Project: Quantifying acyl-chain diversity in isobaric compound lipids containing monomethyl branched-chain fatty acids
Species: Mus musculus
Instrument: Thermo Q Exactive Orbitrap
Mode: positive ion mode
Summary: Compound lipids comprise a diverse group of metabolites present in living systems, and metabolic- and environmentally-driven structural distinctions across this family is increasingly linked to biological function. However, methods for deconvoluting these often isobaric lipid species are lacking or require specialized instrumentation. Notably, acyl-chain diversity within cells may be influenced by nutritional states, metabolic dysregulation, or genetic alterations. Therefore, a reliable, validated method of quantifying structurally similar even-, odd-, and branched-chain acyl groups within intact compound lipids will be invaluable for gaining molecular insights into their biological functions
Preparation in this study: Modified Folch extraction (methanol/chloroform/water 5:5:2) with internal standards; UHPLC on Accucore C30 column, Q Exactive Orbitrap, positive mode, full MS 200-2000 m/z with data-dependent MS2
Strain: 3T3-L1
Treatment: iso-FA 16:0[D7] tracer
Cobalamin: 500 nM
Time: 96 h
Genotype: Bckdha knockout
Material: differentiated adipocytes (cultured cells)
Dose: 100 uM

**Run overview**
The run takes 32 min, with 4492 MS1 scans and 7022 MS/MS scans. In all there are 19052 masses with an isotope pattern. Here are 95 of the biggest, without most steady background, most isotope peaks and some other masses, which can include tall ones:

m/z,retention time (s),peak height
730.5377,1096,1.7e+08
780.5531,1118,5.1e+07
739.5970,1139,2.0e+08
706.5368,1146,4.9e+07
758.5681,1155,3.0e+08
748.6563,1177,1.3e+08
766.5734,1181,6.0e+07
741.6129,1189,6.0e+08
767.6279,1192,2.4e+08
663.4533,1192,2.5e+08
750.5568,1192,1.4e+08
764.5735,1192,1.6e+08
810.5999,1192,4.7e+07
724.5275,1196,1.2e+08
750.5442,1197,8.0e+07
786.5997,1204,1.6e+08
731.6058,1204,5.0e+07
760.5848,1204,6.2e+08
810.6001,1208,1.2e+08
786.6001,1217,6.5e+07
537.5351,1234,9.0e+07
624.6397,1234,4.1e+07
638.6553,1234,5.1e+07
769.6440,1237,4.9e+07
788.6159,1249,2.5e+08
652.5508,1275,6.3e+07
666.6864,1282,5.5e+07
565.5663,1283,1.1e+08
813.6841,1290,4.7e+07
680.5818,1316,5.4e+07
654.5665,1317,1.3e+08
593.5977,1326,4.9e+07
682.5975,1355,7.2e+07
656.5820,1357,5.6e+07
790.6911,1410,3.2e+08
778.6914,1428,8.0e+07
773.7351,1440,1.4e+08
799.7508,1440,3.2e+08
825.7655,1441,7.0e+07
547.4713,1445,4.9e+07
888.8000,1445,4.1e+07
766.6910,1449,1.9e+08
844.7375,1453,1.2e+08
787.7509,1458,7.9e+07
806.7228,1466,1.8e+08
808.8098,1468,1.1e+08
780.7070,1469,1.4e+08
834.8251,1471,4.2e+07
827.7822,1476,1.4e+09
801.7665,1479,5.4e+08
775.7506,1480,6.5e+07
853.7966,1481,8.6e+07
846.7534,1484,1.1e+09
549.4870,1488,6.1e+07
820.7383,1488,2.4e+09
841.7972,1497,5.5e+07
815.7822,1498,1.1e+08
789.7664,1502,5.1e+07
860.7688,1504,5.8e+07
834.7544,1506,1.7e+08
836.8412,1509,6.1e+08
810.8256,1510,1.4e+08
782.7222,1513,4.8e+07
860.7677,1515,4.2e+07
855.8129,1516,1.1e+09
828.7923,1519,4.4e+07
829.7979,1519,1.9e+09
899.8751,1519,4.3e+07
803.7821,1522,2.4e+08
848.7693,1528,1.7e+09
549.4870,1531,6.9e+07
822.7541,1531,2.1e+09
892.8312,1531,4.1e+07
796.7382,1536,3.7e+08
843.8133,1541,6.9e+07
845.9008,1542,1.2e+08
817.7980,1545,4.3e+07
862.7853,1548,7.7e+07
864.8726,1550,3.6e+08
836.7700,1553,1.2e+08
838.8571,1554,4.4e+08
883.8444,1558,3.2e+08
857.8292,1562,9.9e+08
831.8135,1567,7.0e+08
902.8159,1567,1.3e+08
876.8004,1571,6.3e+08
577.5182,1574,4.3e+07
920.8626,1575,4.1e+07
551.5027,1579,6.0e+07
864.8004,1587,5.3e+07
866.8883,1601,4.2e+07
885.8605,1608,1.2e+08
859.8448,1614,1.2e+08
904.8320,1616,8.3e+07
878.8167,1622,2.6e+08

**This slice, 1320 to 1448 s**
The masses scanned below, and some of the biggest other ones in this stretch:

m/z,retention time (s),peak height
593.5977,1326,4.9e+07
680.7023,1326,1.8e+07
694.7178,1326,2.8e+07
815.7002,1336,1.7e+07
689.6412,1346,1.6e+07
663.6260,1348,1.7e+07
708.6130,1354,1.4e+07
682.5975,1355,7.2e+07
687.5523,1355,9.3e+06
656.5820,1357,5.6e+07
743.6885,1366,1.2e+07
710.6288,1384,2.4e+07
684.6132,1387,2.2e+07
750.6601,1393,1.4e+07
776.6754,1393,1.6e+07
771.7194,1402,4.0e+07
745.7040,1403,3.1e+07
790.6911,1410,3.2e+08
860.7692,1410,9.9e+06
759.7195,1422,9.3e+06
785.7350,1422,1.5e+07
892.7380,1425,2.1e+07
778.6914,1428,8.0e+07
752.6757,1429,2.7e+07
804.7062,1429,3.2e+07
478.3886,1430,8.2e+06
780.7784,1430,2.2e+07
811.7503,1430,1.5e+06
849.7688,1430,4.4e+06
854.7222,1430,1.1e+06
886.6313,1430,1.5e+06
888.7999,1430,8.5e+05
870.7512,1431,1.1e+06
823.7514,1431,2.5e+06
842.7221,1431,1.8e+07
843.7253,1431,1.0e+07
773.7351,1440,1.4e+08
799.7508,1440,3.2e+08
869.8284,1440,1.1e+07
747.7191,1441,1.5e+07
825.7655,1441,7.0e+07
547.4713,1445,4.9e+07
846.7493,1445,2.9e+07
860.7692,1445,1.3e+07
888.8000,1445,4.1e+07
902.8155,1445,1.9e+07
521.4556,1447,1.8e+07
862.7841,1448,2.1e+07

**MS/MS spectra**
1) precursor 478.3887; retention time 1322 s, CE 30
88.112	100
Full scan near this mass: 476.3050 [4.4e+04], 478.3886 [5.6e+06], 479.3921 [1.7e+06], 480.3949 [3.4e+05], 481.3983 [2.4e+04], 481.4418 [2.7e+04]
Ion formula probably C29H52NO4+.
Fragment ions:
88.112 C5H14N+

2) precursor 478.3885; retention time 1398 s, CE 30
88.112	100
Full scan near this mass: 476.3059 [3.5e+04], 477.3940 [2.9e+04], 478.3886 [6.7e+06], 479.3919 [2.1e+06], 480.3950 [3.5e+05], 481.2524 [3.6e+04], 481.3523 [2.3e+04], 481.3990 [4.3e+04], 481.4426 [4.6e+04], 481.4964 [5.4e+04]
Ion formula probably C29H52NO4+.
Fragment ions:
88.112 C5H14N+

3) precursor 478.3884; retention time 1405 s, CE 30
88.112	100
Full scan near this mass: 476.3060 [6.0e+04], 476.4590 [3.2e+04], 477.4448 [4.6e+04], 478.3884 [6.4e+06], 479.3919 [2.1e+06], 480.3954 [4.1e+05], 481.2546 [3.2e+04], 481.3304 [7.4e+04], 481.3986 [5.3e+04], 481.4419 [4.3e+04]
Ion formula probably C29H52NO4+. This scan alone may not settle the call.
Fragment ions:
88.112 C5H14N+

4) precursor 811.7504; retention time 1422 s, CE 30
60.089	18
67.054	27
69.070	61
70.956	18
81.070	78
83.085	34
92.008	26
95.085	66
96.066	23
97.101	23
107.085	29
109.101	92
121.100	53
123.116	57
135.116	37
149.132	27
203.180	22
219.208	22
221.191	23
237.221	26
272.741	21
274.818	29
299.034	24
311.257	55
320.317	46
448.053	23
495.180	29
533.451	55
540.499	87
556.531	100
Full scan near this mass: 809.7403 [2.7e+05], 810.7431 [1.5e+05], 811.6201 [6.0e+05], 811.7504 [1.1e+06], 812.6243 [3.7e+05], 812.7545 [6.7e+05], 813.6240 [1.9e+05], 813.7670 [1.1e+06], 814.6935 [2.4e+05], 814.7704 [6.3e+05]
Fragments with one fitting formula: 149.132 C11H17+, 135.116 C10H15+, 123.116 C9H15+, 121.100 C9H13+, 109.101 C8H13+, 107.085 C8H11+, 97.101 C7H13+, 95.085 C7H11+, 83.085 C6H11+, 81.070 C6H9+, 69.070 C5H9+, 67.054 C5H7+.

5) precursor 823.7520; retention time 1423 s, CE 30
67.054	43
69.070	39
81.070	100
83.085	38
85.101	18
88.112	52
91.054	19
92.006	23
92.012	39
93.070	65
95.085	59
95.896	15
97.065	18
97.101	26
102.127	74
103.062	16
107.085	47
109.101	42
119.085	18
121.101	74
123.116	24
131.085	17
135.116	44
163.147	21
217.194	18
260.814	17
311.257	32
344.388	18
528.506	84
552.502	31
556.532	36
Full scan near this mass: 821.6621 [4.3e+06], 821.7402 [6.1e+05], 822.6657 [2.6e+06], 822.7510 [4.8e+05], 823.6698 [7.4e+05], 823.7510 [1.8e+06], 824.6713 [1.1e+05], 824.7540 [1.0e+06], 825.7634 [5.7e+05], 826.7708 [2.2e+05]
Fragments with one fitting formula: 163.147 C12H19+, 135.116 C10H15+, 131.085 C10H11+, 123.116 C9H15+, 121.101 C9H13+, 119.085 C9H11+, 109.101 C8H13+, 107.085 C8H11+, 102.127 C6H16N+, 97.101 C7H13+, 97.065 C6H9O+, 95.085 C7H11+, 93.070 C7H9+, 91.054 C7H7+, 88.112 C5H14N+, 85.101 C6H13+, 83.085 C6H11+, 81.070 C6H9+, 69.070 C5H9+, 67.054 C5H7+. Often a marker: 91.054 (benzyl or tropylium); isomers are possible.

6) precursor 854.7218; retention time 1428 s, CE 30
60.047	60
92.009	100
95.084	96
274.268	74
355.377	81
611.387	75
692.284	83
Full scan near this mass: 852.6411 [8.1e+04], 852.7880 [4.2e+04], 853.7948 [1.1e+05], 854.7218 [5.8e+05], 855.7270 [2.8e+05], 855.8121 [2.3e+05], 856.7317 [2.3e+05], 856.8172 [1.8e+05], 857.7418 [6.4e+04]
Ion formula probably C54H96NO6+. This scan alone may not settle the call. Much of the strong signal is not assigned to this ion.

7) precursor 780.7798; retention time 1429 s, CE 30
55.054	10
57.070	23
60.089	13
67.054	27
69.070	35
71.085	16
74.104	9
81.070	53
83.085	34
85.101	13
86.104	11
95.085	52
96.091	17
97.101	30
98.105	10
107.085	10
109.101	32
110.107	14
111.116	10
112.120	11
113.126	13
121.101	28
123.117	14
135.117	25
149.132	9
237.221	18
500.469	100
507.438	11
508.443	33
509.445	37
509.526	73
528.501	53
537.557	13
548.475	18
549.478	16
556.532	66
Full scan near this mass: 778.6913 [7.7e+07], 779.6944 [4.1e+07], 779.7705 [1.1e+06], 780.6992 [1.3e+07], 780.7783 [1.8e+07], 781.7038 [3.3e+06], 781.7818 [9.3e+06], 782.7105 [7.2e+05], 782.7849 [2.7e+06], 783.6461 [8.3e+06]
Fragments with one fitting formula: 149.132 C11H17+, 135.117 C10H15+, 123.117 C9H15+, 121.101 C9H13+, 111.116 C8H15+, 109.101 C8H13+, 107.085 C8H11+, 97.101 C7H13+, 95.085 C7H11+, 85.101 C6H13+, 83.085 C6H11+, 81.070 C6H9+, 71.085 C5H11+, 69.070 C5H9+, 67.054 C5H7+, 57.070 C4H9+, 55.054 C4H7+.

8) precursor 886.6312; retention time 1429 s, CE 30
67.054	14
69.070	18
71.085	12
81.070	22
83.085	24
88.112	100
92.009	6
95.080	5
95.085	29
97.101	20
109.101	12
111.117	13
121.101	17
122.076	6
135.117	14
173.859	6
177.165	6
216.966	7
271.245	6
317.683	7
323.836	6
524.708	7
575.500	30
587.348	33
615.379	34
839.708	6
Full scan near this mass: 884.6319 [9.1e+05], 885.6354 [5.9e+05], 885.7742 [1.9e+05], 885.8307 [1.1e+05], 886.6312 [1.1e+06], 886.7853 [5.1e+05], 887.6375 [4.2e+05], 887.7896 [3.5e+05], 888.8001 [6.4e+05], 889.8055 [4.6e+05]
Fragments with one fitting formula: 135.117 C10H15+, 121.101 C9H13+, 111.117 C8H15+, 109.101 C8H13+, 97.101 C7H13+, 95.085 C7H11+, 88.112 C5H14N+, 83.085 C6H11+, 81.070 C6H9+, 71.085 C5H11+, 69.070 C5H9+, 67.054 C5H7+.

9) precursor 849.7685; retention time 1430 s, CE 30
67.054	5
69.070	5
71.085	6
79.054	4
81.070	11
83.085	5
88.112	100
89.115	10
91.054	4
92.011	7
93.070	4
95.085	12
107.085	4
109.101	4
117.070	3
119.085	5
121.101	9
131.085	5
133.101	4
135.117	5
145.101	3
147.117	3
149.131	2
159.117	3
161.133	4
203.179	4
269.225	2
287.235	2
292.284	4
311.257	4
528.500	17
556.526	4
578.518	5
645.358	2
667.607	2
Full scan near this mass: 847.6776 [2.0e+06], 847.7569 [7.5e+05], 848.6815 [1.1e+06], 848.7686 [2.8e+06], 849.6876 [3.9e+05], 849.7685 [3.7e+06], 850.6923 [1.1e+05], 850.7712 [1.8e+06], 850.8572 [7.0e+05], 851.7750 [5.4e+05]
Fragments with one fitting formula: 121.101 C9H13+, 95.085 C7H11+, 88.112 C5H14N+, 81.070 C6H9+, 71.085 C5H11+, 69.070 C5H9+, 67.054 C5H7+.

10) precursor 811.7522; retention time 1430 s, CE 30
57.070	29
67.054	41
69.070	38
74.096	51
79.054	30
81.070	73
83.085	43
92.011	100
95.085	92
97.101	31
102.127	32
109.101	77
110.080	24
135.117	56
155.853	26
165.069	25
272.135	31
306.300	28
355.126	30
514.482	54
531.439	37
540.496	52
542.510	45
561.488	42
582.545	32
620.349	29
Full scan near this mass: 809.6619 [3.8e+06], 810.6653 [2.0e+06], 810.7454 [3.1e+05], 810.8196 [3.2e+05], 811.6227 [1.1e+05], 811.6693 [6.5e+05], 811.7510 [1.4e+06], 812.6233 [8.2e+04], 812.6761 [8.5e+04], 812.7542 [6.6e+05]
Fragments with one fitting formula: 135.117 C10H15+, 109.101 C8H13+, 102.127 C6H16N+, 97.101 C7H13+, 95.085 C7H11+, 83.085 C6H11+, 81.070 C6H9+, 79.054 C6H7+, 74.096 C4H12N+, 69.070 C5H9+, 67.054 C5H7+, 57.070 C4H9+.

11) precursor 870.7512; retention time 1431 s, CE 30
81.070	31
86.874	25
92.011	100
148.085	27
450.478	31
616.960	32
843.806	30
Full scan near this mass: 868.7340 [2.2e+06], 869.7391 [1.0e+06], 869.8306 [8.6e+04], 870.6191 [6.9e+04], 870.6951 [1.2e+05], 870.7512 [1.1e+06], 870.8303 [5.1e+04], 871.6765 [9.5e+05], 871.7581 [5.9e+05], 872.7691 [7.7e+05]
Ion formula probably C55H100NO6+.
Fragment ions:
81.070 C6H9+

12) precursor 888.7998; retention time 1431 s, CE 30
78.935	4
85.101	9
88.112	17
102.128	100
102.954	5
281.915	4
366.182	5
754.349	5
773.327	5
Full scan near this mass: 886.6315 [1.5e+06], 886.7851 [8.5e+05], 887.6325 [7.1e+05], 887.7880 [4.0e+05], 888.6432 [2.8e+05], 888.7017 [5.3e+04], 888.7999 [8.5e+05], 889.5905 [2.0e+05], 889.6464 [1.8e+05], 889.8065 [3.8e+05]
Ion formula probably C56H106NO6+.
Fragment ions:
85.101 C6H13+

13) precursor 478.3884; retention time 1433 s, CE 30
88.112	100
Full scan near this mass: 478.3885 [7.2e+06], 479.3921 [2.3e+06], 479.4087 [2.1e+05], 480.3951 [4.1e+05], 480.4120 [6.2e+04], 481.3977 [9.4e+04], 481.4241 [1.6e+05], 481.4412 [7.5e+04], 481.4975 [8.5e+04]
Ion formula probably C29H52NO4+.
Fragment ions:
88.112 C5H14N+

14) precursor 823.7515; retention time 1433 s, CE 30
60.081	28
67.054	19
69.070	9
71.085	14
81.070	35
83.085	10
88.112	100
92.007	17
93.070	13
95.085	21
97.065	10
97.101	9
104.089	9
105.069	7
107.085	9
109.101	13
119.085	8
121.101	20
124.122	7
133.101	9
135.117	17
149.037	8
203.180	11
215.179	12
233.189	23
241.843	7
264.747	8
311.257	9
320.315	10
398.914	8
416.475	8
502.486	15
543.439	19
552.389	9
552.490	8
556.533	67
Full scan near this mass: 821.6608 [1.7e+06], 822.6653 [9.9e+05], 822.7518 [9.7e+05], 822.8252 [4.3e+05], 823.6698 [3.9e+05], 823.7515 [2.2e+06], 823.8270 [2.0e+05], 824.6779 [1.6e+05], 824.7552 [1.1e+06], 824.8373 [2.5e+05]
Fragments with one fitting formula: 135.117 C10H15+, 133.101 C10H13+, 121.101 C9H13+, 119.085 C9H11+, 109.101 C8H13+, 107.085 C8H11+, 105.069 C8H9+, 97.101 C7H13+, 97.065 C6H9O+, 95.085 C7H11+, 93.070 C7H9+, 88.112 C5H14N+, 83.085 C6H11+, 81.070 C6H9+, 71.085 C5H11+, 69.070 C5H9+, 67.054 C5H7+, 60.081 C3H10N+.

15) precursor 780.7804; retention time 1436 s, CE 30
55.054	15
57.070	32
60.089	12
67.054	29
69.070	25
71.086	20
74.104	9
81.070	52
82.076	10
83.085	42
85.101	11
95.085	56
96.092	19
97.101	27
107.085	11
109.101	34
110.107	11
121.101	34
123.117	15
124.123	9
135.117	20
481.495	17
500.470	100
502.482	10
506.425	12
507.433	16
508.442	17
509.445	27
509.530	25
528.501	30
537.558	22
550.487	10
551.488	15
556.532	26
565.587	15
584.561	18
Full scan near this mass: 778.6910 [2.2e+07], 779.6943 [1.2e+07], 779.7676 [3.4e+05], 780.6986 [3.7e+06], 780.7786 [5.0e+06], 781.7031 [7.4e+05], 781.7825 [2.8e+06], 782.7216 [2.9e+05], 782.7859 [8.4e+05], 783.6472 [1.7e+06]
Fragments with one fitting formula: 135.117 C10H15+, 123.117 C9H15+, 121.101 C9H13+, 109.101 C8H13+, 107.085 C8H11+, 97.101 C7H13+, 95.085 C7H11+, 85.101 C6H13+, 83.085 C6H11+, 81.070 C6H9+, 71.086 C5H11+, 69.070 C5H9+, 67.054 C5H7+, 57.070 C4H9+, 55.054 C4H7+.

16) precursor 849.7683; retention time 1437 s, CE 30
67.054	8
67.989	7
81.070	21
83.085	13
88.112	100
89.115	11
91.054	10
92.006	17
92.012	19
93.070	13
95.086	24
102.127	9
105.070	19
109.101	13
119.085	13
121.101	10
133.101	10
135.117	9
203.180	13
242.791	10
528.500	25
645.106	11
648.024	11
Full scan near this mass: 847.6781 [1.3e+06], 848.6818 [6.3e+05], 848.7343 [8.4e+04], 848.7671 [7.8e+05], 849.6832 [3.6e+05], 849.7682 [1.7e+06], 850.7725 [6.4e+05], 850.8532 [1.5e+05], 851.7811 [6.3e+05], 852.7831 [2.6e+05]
Fragments with one fitting formula: 135.117 C10H15+, 133.101 C10H13+, 121.101 C9H13+, 119.085 C9H11+, 109.101 C8H13+, 102.127 C6H16N+, 95.086 C7H11+, 93.070 C7H9+, 91.054 C7H7+, 88.112 C5H14N+, 83.085 C6H11+, 81.070 C6H9+, 67.054 C5H7+.

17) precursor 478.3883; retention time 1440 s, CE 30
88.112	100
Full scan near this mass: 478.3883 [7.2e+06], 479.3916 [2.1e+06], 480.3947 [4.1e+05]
Ion formula probably C29H52NO4+. This scan alone may not settle the call.
Fragment ions:
88.112 C5H14N+

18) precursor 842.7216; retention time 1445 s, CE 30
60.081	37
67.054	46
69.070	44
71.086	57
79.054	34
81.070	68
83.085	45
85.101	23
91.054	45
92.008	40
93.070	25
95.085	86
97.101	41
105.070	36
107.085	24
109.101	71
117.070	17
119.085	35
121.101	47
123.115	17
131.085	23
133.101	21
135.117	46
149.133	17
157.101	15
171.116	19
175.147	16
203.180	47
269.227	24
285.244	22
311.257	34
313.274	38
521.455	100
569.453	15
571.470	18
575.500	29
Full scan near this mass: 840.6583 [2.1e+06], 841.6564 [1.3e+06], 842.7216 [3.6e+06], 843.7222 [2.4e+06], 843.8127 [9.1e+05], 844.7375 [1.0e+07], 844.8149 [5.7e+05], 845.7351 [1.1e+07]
Composition C53H96NO6+; not identified further. Likely class: Glycerolipids.
Fragment ions:
67.054 C5H7+
69.070 C5H9+
71.086 C5H11+
79.054 C6H7+
81.070 C6H9+
83.085 C6H11+
85.101 C6H13+
91.054 C7H7+
93.070 C7H9+
95.085 C7H11+
97.101 C7H13+
105.070 C8H9+
107.085 C8H11+
109.101 C8H13+
117.070 C9H9+
119.085 C9H11+
121.101 C9H13+
131.085 C10H11+
133.101 C10H13+
135.117 C10H15+
149.133 C11H17+
157.101 C12H13+
171.116 C13H15+
175.147 C13H19+
203.180 C15H23+
285.244 C20H31N+•
311.257 C19H35O3+
521.455 C33H61O4+
571.470 C37H63O4+

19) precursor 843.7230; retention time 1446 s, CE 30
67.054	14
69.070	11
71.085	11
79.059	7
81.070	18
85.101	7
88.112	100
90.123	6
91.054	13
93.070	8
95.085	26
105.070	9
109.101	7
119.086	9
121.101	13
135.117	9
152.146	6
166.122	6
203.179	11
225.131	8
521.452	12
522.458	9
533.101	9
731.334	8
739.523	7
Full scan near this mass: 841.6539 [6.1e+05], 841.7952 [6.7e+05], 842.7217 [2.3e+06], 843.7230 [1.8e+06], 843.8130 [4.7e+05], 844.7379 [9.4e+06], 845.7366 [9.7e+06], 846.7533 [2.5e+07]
Composition C53H96NO6+; not identified further. What was isolated is the M+1 isotope of that ion.

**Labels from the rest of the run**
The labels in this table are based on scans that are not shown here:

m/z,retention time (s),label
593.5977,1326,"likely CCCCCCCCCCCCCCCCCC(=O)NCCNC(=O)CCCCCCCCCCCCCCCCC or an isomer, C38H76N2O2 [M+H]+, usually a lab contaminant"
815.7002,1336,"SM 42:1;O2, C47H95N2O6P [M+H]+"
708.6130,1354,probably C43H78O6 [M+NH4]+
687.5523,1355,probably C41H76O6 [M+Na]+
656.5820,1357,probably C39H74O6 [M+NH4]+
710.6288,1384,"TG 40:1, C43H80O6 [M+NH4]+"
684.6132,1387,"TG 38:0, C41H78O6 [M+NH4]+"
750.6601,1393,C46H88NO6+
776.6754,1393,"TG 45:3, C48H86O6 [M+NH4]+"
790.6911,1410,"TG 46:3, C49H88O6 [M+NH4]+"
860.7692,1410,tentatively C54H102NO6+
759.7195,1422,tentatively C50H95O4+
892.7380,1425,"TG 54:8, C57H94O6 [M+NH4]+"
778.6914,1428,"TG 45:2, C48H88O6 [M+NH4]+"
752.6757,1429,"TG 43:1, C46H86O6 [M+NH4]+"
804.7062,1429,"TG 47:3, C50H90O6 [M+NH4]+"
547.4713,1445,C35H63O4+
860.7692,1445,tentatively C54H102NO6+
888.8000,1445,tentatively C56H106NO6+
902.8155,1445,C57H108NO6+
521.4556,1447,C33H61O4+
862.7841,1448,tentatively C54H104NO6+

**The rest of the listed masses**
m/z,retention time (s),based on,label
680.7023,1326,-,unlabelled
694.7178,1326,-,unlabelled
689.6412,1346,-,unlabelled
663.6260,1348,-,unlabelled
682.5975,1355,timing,probably [M+NH4]+ of the molecule that gives 687.5523 (C41H76O6)
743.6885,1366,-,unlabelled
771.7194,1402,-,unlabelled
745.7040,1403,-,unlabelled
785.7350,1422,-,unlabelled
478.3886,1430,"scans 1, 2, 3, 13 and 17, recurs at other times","tentatively C29H52NO4+ (perhaps background, or a peak's tail)"
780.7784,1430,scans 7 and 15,unlabelled
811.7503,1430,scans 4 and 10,unlabelled
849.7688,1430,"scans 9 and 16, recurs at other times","unlabelled (perhaps background, or a peak's tail)"
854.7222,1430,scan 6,tentatively C54H96NO6+ (the spectrum may be mixed)
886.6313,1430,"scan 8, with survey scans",probably an isotope peak of 884.6326
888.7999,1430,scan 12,tentatively C56H106NO6+
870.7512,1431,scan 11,tentatively C55H100NO6+
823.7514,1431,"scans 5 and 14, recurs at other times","unlabelled (perhaps background, or a peak's tail)"
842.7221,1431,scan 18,C53H96NO6+
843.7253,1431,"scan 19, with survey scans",probably an isotope peak of 842.7221
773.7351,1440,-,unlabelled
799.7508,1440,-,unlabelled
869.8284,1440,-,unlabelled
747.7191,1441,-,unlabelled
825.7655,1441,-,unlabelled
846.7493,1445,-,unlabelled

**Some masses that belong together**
- At 1355 s, 2 masses probably come from one molecule, C41H76O6: 687.5523 [M+Na]+ and 682.5975 [M+NH4]+.